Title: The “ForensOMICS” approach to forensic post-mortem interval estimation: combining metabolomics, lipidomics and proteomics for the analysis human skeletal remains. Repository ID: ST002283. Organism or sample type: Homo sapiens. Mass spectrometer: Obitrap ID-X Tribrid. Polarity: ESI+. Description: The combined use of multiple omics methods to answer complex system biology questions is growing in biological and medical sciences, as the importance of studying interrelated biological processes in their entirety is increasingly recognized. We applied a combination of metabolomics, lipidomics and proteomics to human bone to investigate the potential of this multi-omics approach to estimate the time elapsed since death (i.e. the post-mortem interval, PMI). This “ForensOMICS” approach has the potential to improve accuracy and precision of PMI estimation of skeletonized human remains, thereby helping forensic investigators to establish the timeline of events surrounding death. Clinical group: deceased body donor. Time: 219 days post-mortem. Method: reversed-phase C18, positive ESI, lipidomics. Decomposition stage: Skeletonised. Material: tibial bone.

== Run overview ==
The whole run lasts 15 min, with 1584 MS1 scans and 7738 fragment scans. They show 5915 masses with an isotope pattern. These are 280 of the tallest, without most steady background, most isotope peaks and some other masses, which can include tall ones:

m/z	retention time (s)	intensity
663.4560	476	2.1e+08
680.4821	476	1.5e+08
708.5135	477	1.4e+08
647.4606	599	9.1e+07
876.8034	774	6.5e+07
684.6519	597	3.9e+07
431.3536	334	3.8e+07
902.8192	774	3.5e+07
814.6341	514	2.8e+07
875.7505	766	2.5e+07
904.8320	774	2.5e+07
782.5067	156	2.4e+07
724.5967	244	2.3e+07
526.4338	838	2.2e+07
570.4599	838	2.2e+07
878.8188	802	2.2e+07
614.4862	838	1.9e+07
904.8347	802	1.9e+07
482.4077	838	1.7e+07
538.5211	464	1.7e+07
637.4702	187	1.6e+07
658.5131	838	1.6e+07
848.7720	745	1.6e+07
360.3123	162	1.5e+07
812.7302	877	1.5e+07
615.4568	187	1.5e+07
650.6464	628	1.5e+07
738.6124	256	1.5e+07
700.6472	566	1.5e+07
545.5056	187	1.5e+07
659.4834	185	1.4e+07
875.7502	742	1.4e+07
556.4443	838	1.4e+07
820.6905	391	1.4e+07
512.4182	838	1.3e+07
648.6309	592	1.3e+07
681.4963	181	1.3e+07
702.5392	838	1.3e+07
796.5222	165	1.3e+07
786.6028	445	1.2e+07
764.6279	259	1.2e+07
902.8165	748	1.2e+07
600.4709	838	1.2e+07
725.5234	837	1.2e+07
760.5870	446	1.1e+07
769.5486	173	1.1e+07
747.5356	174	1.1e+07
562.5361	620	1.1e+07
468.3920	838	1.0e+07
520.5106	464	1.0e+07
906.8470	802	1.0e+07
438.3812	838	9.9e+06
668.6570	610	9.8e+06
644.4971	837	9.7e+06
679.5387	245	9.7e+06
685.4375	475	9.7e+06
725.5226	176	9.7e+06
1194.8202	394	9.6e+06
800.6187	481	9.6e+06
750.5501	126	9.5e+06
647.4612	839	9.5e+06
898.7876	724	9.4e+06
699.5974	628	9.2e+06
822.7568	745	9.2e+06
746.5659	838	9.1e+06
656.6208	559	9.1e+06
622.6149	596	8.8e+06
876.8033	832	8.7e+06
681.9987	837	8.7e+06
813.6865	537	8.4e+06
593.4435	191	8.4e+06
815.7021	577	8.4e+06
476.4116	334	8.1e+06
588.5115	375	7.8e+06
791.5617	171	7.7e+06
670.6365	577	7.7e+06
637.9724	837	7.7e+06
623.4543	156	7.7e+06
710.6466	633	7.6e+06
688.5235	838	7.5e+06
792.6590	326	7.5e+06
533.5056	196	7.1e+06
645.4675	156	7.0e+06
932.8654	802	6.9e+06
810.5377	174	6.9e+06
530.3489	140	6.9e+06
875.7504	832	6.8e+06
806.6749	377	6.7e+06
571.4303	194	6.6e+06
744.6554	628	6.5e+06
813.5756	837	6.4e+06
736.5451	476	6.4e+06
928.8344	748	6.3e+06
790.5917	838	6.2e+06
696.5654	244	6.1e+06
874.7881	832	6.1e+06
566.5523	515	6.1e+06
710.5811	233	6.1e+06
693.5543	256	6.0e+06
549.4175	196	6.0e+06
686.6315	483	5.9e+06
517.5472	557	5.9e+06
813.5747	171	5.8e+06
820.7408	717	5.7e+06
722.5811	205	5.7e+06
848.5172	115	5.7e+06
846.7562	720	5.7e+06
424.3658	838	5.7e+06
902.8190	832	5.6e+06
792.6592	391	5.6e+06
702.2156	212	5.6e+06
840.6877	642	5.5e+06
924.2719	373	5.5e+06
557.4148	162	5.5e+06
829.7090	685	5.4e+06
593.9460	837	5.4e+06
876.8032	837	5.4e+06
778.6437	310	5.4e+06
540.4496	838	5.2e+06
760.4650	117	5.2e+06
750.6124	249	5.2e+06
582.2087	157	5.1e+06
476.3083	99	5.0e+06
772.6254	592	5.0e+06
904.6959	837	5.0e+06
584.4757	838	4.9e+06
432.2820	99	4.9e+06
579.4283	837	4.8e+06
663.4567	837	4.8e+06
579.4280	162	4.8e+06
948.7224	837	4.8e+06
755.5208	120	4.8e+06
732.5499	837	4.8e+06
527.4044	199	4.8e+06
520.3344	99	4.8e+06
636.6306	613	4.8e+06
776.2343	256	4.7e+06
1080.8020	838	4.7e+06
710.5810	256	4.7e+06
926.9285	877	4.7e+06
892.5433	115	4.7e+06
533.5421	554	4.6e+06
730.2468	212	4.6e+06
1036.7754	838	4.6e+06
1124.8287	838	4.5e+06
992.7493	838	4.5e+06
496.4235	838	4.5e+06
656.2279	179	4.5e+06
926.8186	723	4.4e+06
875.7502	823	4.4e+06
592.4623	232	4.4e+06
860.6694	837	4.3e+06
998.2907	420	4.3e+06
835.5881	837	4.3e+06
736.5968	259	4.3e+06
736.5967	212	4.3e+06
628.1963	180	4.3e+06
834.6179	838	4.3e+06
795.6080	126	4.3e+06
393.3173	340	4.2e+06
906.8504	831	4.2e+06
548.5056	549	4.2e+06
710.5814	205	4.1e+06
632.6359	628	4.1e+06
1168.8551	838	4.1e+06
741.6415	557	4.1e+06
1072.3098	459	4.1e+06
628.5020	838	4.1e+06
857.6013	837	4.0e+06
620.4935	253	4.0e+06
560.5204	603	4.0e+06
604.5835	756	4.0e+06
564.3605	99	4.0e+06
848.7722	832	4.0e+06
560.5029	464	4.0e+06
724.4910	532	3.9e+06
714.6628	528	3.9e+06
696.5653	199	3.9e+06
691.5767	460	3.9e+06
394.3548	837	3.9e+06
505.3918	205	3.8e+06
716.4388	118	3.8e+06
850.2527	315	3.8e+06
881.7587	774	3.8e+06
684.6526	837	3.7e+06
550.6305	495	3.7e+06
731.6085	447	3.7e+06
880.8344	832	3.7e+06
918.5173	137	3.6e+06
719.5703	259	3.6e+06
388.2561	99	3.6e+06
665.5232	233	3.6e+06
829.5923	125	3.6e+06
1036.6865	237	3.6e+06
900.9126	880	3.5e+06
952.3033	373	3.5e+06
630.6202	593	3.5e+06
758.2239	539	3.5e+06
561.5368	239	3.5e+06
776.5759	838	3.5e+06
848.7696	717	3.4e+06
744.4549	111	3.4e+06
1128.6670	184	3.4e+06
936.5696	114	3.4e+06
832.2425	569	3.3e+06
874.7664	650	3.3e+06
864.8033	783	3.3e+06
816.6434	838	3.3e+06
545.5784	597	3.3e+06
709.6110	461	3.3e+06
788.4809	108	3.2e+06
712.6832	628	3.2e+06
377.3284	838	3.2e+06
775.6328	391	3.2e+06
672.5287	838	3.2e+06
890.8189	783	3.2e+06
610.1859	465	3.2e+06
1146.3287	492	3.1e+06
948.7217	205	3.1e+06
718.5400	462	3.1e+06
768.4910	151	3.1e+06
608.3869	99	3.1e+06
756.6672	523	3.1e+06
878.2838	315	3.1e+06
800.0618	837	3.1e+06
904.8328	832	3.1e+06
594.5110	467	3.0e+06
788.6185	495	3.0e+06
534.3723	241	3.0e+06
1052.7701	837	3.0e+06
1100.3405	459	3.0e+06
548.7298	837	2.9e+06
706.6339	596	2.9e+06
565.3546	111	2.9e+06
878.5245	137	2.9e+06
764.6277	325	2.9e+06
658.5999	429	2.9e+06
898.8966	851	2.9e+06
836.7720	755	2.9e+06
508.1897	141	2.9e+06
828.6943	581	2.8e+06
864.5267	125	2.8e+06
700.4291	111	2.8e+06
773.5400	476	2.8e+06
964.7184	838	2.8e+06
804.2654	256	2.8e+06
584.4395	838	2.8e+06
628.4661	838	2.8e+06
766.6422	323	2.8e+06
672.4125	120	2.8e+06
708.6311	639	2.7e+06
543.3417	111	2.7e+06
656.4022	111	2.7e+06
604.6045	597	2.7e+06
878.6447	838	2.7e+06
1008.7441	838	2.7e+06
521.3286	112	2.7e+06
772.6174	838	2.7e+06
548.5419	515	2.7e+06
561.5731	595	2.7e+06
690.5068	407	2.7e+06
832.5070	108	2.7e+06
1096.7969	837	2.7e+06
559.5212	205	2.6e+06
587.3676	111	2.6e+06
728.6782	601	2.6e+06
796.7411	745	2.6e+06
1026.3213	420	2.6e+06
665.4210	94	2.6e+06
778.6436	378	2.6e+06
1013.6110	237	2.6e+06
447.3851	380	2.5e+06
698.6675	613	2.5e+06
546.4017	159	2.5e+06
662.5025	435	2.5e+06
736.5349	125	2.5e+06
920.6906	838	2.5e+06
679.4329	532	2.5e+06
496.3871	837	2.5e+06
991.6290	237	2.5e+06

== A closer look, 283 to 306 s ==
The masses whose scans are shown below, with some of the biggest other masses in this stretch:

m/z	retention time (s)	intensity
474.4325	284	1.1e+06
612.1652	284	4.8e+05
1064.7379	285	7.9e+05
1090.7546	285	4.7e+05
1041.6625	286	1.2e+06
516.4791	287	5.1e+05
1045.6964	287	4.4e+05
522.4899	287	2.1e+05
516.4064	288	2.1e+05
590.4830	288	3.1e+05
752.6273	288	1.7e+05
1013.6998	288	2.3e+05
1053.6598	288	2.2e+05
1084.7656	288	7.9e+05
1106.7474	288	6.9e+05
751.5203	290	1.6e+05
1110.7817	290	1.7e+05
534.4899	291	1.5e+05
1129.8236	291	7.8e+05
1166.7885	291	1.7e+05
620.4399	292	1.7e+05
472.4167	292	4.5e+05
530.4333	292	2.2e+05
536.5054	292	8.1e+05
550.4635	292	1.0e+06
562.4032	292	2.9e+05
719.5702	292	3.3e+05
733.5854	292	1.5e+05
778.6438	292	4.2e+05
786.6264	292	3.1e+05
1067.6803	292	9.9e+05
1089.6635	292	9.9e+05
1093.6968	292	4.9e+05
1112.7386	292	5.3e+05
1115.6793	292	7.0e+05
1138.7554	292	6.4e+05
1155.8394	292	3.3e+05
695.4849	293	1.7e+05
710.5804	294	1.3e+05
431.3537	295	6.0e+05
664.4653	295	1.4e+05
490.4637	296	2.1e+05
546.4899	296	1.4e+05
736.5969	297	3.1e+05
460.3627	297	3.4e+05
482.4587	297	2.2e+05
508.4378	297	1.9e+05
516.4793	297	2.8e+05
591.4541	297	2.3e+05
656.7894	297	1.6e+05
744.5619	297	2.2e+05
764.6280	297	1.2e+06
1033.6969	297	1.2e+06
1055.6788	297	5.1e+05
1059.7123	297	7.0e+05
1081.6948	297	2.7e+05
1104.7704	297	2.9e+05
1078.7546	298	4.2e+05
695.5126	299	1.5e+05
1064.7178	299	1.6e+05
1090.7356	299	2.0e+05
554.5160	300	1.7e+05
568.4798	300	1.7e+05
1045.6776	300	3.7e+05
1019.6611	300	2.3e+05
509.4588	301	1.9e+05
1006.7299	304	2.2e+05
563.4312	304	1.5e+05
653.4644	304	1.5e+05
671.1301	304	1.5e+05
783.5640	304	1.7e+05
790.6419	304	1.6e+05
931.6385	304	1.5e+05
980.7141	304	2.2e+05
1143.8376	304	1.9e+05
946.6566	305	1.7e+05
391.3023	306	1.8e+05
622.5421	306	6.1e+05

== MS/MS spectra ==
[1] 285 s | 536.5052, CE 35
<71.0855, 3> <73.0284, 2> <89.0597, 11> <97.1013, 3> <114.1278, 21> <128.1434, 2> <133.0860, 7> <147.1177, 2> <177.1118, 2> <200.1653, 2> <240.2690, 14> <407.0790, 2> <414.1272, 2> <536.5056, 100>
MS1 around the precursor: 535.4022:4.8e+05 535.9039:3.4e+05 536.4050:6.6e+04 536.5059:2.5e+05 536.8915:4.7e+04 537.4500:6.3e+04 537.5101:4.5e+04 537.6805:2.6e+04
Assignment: Tentative composition C34H66NO3+. This spectrum alone may not be enough to confirm it. The spectrum may be mixed.
Annotated peaks: 536.5056 C34H66NO3+ precursor; 240.2690 C16H34N+; 200.1653 C11H22NO2+; 147.1177 C11H15+; 128.1434 C8H18N+; 114.1278 C7H16N+; 97.1013 C7H13+; 73.0284 C3H5O2+; 71.0855 C5H11+

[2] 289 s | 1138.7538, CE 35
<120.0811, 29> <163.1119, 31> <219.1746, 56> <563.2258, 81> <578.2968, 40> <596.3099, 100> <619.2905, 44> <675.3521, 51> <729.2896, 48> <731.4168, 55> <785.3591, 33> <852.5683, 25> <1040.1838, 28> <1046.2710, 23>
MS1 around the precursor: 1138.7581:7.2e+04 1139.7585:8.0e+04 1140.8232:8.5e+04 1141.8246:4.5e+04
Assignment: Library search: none. Formula: undetermined. Fragments with one fitting formula: 163.1119 C11H15O+, 120.0811 C8H10N+.

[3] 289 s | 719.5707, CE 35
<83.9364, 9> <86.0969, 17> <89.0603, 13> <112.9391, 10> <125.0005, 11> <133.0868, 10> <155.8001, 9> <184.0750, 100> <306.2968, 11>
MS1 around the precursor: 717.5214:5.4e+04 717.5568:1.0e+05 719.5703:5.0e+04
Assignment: Likely formula C39H79N2O7P ([M+H]+, ion C39H80N2O7P+).
Annotated peaks: 184.0750 C12H10NO+; 125.0005 C2H6O4P+; 86.0969 C5H12N+

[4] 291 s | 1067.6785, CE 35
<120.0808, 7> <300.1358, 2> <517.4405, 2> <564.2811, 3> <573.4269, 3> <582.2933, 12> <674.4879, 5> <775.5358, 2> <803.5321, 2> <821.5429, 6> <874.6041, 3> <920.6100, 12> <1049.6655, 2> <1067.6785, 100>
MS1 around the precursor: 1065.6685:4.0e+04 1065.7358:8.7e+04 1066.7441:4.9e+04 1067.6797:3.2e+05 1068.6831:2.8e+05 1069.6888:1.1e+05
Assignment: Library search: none. Formula: undetermined. Mass differences fit H2O to 1049.6655. Fragments with one fitting formula: 120.0808 C8H10N+.

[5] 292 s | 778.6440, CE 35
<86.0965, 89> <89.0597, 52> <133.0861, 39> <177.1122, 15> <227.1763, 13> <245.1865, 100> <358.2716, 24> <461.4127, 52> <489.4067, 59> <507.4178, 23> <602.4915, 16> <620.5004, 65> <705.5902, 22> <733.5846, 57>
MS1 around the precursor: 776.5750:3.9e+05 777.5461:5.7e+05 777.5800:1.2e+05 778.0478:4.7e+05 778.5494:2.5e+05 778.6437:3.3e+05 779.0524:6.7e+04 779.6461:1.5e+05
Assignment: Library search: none. Formula: undetermined. Mass differences fit C2H7N to 733.5846. Fragments with one fitting formula: 89.0597 C4H9O2+, 86.0965 C5H12N+. The spectrum may be mixed.

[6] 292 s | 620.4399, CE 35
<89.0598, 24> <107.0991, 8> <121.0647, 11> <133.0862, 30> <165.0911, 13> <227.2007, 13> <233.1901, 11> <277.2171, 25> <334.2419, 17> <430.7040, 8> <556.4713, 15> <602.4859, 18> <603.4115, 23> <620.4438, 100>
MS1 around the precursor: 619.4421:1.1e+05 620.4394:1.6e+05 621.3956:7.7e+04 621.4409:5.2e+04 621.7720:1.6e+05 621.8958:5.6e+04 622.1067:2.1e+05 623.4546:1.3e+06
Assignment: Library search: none. Formula: undetermined. Mass differences fit NH3 to 603.4115. Fragments with one fitting formula: 121.0647 C8H9O+, 89.0598 C4H9O2+.

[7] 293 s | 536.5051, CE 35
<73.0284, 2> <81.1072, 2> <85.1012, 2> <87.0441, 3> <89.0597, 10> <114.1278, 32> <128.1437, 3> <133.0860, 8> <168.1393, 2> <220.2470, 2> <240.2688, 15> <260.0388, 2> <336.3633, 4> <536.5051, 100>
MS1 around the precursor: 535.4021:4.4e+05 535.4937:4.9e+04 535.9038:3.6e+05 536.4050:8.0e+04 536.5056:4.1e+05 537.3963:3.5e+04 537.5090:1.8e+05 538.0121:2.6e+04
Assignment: Tentative composition C34H66NO3+. The spectrum may be mixed.
Annotated peaks: 536.5051 C34H66NO3+ precursor; 336.3633 C23H46N+; 240.2688 C16H34N+; 168.1393 C10H18NO+; 128.1437 C8H18N+; 114.1278 C7H16N+; 87.0441 C4H7O2+; 85.1012 C6H13+; 73.0284 C3H5O2+

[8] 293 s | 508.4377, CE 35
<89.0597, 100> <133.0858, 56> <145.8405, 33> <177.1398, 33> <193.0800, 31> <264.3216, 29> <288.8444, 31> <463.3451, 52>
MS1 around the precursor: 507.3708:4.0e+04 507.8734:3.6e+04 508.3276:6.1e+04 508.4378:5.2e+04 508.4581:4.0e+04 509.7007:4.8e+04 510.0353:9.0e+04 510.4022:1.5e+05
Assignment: Tentative composition C31H58NO4+. This scan alone may not settle the call. The spectrum may be mixed.

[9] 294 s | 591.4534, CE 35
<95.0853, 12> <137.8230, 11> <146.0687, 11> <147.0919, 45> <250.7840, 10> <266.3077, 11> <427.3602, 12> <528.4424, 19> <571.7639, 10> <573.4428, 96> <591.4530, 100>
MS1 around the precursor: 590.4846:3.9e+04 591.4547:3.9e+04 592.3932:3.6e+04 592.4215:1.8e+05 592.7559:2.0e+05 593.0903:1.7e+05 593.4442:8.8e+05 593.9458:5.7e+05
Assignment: Precursor ion composition C38H59N2O3+; no structure assigned.
Annotated peaks: 591.4530 C38H59N2O3+ precursor; 573.4428 C38H57N2O2+ (loss of H2O); 147.0919 C9H11N2+; 95.0853 C7H11+

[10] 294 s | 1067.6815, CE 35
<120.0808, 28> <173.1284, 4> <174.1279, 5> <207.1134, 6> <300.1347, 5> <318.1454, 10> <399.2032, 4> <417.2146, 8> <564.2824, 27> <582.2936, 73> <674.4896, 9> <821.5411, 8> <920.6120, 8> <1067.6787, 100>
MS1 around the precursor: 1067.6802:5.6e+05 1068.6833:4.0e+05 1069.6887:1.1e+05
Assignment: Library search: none. Formula: undetermined. Fragments with one fitting formula: 174.1279 C12H16N+, 173.1284 C8H17N2O2+, 120.0808 C8H10N+.

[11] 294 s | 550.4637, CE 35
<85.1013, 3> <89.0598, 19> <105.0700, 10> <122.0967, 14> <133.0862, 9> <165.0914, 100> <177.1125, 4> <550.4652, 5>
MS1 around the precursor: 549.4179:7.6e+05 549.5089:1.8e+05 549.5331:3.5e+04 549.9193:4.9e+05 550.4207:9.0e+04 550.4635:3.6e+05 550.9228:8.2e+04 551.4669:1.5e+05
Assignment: Tentative composition C37H60NO2+. The spectrum may be mixed.
Annotated peaks: 550.4652 C37H60NO2+ precursor; 165.0914 C10H13O2+; 122.0967 C8H12N+; 105.0700 C8H9+

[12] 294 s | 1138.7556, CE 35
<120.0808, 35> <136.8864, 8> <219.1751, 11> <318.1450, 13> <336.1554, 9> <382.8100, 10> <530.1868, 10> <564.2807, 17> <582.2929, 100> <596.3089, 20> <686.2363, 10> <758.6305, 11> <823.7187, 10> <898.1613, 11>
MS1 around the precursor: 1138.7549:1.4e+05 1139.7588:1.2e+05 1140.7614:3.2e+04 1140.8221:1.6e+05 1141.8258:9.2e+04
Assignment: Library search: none. Formula: undetermined. Fragments with one fitting formula: 120.0808 C8H10N+.

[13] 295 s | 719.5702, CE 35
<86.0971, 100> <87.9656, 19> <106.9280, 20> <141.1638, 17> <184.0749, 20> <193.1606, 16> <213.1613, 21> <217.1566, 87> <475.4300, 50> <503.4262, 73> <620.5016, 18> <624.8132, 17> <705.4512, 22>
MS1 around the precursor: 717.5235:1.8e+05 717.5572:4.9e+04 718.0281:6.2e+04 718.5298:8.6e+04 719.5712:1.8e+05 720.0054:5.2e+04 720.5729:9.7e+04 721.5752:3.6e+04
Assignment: Tentative composition C39H80N2O7P+. This scan alone may not settle the call.

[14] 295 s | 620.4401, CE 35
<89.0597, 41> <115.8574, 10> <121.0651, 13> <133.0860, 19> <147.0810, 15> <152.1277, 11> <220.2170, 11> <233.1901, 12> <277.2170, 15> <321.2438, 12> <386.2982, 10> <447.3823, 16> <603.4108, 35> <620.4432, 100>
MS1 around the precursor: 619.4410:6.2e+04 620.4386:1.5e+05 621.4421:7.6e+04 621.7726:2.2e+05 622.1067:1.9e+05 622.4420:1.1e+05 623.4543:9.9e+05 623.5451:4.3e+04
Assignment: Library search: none. Formula: undetermined. Fragments with one fitting formula: 121.0651 C8H9O+, 89.0597 C4H9O2+.

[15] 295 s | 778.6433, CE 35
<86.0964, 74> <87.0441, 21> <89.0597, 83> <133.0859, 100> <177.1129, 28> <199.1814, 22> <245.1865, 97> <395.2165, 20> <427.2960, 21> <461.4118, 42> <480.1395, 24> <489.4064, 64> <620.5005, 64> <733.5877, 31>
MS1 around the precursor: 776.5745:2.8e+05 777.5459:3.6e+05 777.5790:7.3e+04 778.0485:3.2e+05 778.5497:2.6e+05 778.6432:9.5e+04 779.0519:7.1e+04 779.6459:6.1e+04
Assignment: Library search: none. Formula: undetermined. Fragments with one fitting formula: 89.0597 C4H9O2+, 87.0441 C4H7O2+, 86.0964 C5H12N+. The spectrum may be mixed.

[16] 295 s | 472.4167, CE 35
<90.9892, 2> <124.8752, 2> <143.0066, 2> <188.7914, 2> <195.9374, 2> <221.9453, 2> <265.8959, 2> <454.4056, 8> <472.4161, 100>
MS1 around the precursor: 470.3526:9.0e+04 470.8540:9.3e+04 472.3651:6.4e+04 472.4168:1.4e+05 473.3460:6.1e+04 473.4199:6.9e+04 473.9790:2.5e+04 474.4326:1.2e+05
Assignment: Tentative composition C31H54NO2+. This scan alone may not settle the call.

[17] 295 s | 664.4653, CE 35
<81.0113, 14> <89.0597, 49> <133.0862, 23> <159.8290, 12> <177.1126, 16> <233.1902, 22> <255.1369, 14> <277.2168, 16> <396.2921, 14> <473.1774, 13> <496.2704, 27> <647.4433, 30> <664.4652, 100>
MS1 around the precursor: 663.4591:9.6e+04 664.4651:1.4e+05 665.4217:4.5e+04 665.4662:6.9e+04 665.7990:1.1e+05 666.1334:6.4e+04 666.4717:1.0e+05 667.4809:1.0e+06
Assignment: Tentative composition C34H66NO11+. This spectrum alone may not be enough to confirm it.
Chance of each structure for C34H62O11 [M+NH4]+: 0.15 Oxtoxynol-10, CC(C)(C)CC(C)(C)c1ccc(OCCOCCOCCOCCOCCOCCOCCOCCOCCOCCO)cc1; 0.05 CCCCCCCCc1ccc(OCCOCCOCCOCCOCCOCCOCCOCCOCCOCCO)cc1; 0.80 something else
Annotated peaks: 664.4652 C34H66NO11+ precursor; 277.2168 C18H29O2+; 233.1902 C16H25O+; 177.1126 C8H17O4+; 89.0597 C4H9O2+

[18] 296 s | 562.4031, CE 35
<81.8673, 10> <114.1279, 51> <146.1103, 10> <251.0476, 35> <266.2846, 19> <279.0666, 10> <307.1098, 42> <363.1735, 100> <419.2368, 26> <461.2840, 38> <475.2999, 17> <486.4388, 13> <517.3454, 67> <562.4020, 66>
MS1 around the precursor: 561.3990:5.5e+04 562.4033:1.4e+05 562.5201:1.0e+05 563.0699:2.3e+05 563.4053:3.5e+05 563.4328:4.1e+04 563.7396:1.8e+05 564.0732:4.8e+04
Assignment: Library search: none. Formula: undetermined. Mass differences fit C2H7N to 517.3454. Fragments with one fitting formula: 114.1279 C7H16N+.

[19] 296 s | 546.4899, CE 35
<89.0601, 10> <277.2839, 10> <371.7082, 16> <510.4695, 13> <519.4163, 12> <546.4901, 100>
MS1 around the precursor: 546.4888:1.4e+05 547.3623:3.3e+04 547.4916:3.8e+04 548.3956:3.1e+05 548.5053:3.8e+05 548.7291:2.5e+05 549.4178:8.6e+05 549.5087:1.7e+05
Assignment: Tentative composition C35H64NO3+. This scan alone may not settle the call.

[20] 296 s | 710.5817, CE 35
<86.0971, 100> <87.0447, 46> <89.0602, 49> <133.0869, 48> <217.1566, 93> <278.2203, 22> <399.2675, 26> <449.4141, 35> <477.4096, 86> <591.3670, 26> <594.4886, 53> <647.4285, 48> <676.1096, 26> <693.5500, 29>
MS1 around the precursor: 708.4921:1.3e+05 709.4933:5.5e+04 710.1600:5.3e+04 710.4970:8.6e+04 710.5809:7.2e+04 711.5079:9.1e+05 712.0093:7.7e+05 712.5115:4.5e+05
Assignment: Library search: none. Formula: undetermined. Fragments with one fitting formula: 89.0602 C4H9O2+, 87.0447 C4H7O2+, 86.0971 C5H12N+. The spectrum may be mixed.

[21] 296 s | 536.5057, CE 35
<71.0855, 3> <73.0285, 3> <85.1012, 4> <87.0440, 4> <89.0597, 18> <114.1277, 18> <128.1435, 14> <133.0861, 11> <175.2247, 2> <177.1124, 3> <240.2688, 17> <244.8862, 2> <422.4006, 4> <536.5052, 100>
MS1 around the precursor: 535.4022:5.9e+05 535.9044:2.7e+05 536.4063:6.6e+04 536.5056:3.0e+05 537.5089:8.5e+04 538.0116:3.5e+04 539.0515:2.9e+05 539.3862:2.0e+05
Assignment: Tentative composition C34H66NO3+. This spectrum alone may not be enough to confirm it. The spectrum may be mixed.
Annotated peaks: 536.5052 C34H66NO3+ precursor; 422.4006 C27H52NO2+; 240.2688 C16H34N+; 128.1435 C8H18N+; 114.1277 C7H16N+; 87.0440 C4H7O2+; 85.1012 C6H13+; 73.0285 C3H5O2+; 71.0855 C5H11+

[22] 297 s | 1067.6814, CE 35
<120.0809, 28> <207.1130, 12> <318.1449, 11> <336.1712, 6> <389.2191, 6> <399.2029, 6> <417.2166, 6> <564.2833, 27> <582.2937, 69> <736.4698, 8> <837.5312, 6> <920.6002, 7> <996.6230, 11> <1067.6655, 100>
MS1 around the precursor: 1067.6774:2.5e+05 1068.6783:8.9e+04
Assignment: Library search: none. Formula: undetermined. Fragments with one fitting formula: 120.0809 C8H10N+.

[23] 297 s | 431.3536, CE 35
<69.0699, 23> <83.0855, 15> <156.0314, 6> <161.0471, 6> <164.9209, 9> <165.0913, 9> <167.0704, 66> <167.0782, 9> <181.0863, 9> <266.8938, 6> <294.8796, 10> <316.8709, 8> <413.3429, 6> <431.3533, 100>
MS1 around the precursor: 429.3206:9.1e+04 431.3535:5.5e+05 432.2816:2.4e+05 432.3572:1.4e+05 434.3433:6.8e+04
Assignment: Ion formula C28H47O3+; adduct and structure open. This scan alone may not settle the call.
Chance of each structure for C28H46O3 [M+H]+: 0.11 CC(=CCC1=C(O)C(C)=C(C)C(=O)C1=O)CCCC(C)CCCC(C)CCCC(C)C; 0.05 CC1=C(C)C2=C(CCC(C)(CCCC(C)CCCC(C)CCCC(C)C)O2)C(=O)C1=O; 0.03 COC1=C(CC=C(C)CCCC(C)CCCC(C)CCCC(C)C)C(=O)C(C)=CC1=O; 0.03 Cc1c(O)cc2c(c1C=O)OC(C)(CCCC(C)CCCC(C)CCCC(C)C)CC2; 0.03 COC1=CC(=O)C(C)=C(CC=C(C)CCCC(C)CCCC(C)CCCC(C)C)C1=O (in silico); 0.75 something else
Annotated peaks: 431.3533 C28H47O3+ precursor; 413.3429 C28H45O2+ (loss of H2O); 181.0863 C10H13O3+; 167.0704 C9H11O3+; 165.0913 C10H13O2+; 83.0855 C6H11+; 69.0699 C5H9+

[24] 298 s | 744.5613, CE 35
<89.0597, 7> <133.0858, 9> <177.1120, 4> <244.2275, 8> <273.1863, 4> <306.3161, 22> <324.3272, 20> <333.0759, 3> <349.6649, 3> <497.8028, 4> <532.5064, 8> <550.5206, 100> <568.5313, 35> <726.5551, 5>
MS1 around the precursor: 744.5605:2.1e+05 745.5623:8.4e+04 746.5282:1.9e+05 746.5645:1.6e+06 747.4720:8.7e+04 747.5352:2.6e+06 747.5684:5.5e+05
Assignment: Likely formula C41H77NO10 ([M+H]+, ion C41H78NO10+). Likely class: Sphingolipids.
Chance of each structure for C41H77NO10 [M+H]+: 0.50 CCCCCCCCCCCCC(O)C(=O)NC(COC1OC(C(=O)O)C(O)C(O)C1O)C(O)CCCCCCCCCC1CC1CCCCCC; 0.50 something else
Annotated peaks: 568.5313 C35H70NO4+; 550.5206 C35H68NO3+; 324.3272 C21H42NO+; 306.3161 C21H40N+; 244.2275 C14H30NO2+

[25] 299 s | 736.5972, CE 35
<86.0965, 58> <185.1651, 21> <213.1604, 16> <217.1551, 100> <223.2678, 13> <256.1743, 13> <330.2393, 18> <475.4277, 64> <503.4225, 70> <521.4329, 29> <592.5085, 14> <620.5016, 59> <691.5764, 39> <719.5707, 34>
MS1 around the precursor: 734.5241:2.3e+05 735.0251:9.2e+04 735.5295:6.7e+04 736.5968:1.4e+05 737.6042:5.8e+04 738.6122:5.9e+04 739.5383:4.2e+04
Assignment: Tentative composition C39H83N3O7P+. This ion alone may not settle the call.
Annotated peaks: 719.5707 C39H80N2O7P+ (loss of NH3); 691.5764 C38H80N2O6P+ (loss of CH3NO); 620.5016 C34H71NO6P+; 592.5085 C33H71NO5P+; 521.4329 C29H62O5P+; 503.4225 C29H60O4P+; 475.4277 C28H60O3P+; 330.2393 C16H32N3O4+; 217.1551 C10H21N2O3+; 213.1604 C11H21N2O2+; 185.1651 C10H21N2O+; 86.0965 C5H12N+

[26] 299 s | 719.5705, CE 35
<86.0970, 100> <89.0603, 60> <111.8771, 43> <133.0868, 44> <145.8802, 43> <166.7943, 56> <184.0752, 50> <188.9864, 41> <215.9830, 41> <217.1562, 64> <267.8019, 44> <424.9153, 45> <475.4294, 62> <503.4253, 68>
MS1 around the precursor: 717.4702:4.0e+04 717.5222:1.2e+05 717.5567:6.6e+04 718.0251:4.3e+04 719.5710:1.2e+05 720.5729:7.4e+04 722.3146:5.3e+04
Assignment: Tentative composition C39H80N2O7P+. This scan alone may not settle the call.

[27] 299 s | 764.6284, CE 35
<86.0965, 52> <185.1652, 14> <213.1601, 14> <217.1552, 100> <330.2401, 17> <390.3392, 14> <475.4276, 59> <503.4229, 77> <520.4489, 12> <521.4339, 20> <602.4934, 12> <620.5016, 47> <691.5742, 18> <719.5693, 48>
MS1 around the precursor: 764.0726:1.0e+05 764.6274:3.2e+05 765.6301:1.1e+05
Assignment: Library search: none. Formula: undetermined. Mass differences fit C2H7N to 719.5693. Fragments with one fitting formula: 86.0965 C5H12N+.

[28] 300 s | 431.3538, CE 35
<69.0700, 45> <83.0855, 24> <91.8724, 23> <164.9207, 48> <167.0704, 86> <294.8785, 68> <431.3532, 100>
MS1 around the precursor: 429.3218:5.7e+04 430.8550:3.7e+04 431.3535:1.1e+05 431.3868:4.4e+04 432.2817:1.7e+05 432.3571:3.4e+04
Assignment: Ion formula C28H47O3+; adduct and structure open. This scan alone may not settle the call.
Chance of each structure for C28H46O3 [M+H]+: 0.11 CC(=CCC1=C(O)C(C)=C(C)C(=O)C1=O)CCCC(C)CCCC(C)CCCC(C)C; 0.05 CC1=C(C)C2=C(CCC(C)(CCCC(C)CCCC(C)CCCC(C)C)O2)C(=O)C1=O; 0.03 COC1=C(CC=C(C)CCCC(C)CCCC(C)CCCC(C)C)C(=O)C(C)=CC1=O; 0.03 Cc1c(O)cc2c(c1C=O)OC(C)(CCCC(C)CCCC(C)CCCC(C)C)CC2; 0.03 COC1=CC(=O)C(C)=C(CC=C(C)CCCC(C)CCCC(C)CCCC(C)C)C1=O (in silico); 0.75 something else
Annotated peaks: 431.3532 C28H47O3+ precursor; 167.0704 C9H11O3+; 83.0855 C6H11+; 69.0700 C5H9+

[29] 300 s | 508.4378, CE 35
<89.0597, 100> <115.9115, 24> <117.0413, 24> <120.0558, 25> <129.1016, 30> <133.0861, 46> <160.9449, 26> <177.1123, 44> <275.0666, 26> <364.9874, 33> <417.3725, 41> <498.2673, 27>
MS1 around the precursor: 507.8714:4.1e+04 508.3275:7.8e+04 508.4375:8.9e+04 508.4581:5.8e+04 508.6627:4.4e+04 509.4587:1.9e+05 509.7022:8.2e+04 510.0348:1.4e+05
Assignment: Tentative composition C31H58NO4+. This scan alone may not settle the call. The spectrum may be mixed.
Annotated peaks: 417.3725 C28H49O2+ (loss of C3H9NO2)

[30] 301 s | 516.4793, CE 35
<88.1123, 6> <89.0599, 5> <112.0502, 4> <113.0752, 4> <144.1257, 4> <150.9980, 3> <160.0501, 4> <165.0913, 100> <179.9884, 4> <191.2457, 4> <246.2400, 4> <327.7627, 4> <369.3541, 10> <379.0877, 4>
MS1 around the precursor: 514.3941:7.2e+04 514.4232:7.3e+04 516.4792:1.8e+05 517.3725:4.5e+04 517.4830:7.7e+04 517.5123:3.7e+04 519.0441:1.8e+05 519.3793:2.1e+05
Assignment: Tentative composition C34H62NO2+. This scan alone may not settle the call.
Annotated peaks: 165.0913 C10H13O2+; 88.1123 C5H14N+

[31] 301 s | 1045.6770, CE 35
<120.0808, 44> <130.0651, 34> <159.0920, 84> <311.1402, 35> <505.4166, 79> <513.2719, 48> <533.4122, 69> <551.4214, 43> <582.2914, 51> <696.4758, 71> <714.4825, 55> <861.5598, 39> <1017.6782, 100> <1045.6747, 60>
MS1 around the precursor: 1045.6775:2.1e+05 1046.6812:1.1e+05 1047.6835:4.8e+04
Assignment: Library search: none. Formula: undetermined. Mass differences fit CO to 1017.6782. Fragments with one fitting formula: 159.0920 C10H11N2+, 130.0651 C9H8N+, 120.0808 C8H10N+.

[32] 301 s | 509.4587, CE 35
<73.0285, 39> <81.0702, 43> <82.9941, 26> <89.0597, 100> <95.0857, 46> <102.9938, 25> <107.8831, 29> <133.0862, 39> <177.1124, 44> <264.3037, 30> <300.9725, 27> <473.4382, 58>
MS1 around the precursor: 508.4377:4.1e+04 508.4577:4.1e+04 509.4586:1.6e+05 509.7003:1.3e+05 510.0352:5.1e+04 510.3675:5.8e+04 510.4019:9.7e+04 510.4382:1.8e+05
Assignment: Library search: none. Formula: undetermined. Mass differences fit 2 H2O to 473.4382. Fragments with one fitting formula: 95.0857 C7H11+, 89.0597 C4H9O2+, 81.0702 C6H9+, 73.0285 C3H5O2+. The spectrum may be mixed.

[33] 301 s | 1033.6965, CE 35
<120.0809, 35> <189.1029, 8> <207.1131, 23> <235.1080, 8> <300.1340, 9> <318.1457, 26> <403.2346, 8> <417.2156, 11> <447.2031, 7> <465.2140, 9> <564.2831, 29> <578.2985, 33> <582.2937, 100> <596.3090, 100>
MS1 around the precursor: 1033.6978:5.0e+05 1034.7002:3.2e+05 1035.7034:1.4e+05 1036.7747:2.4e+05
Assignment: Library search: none. Formula: undetermined. Fragments with one fitting formula: 120.0809 C8H10N+.

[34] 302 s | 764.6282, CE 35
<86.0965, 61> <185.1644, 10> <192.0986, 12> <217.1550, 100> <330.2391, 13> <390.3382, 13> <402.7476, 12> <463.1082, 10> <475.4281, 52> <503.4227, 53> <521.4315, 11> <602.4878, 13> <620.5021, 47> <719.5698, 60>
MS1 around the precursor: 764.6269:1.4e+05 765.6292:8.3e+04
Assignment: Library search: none. Formula: undetermined. Mass differences fit C2H7N to 719.5698. Fragments with one fitting formula: 86.0965 C5H12N+.

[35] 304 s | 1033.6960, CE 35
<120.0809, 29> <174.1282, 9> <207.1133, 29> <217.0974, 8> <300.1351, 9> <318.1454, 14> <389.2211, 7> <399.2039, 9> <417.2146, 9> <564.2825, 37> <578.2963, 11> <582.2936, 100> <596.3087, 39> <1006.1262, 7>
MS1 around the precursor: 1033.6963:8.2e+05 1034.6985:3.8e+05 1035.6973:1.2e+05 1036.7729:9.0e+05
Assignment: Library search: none. Formula: undetermined. Fragments with one fitting formula: 174.1282 C12H16N+, 120.0809 C8H10N+.

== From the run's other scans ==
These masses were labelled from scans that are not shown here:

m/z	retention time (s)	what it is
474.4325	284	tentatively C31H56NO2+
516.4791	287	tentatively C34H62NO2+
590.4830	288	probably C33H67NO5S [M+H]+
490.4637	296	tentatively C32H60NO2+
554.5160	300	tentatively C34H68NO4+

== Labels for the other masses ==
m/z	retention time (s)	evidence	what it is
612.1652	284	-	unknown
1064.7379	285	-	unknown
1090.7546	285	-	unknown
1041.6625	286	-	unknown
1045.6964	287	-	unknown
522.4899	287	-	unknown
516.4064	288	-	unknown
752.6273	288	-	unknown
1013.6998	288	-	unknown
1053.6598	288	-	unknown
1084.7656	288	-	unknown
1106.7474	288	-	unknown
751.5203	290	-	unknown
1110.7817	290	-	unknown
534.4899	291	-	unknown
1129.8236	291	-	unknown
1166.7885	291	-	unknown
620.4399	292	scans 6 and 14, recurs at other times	unknown (perhaps background, or a peak's tail)
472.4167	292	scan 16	tentatively C31H54NO2+
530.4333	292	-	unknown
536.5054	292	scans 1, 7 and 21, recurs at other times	tentatively C34H66NO3+ (the spectrum may be mixed) (perhaps background, or a peak's tail)
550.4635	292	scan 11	tentatively C37H60NO2+ (the spectrum may be mixed)
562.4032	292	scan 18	unknown
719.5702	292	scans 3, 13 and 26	probably C39H79N2O7P [M+H]+
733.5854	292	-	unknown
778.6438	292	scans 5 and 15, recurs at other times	unknown (perhaps background, or a peak's tail)
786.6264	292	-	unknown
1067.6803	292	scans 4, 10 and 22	unknown
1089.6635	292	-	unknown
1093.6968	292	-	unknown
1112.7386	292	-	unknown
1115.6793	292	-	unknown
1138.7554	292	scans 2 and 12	unknown
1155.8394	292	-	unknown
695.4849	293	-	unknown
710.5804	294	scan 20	unknown
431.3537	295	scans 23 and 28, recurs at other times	probably C28H47O3+ (perhaps background, or a peak's tail)
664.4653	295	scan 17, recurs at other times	tentatively C34H66NO11+ (perhaps background, or a peak's tail)
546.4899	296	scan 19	tentatively C35H64NO3+
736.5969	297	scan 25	tentatively C39H83N3O7P+
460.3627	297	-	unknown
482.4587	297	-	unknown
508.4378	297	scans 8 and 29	tentatively C31H58NO4+ (the spectrum may be mixed)
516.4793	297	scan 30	tentatively C34H62NO2+
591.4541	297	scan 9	C38H59N2O3+
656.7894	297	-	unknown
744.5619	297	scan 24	probably C41H77NO10 [M+H]+
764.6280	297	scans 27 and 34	unknown
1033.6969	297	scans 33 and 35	unknown
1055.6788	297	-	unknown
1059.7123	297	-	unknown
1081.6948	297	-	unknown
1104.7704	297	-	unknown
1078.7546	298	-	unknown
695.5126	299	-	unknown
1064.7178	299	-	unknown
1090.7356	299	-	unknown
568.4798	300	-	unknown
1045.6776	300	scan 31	unknown
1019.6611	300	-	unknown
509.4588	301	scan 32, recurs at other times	unknown (perhaps background, or a peak's tail)
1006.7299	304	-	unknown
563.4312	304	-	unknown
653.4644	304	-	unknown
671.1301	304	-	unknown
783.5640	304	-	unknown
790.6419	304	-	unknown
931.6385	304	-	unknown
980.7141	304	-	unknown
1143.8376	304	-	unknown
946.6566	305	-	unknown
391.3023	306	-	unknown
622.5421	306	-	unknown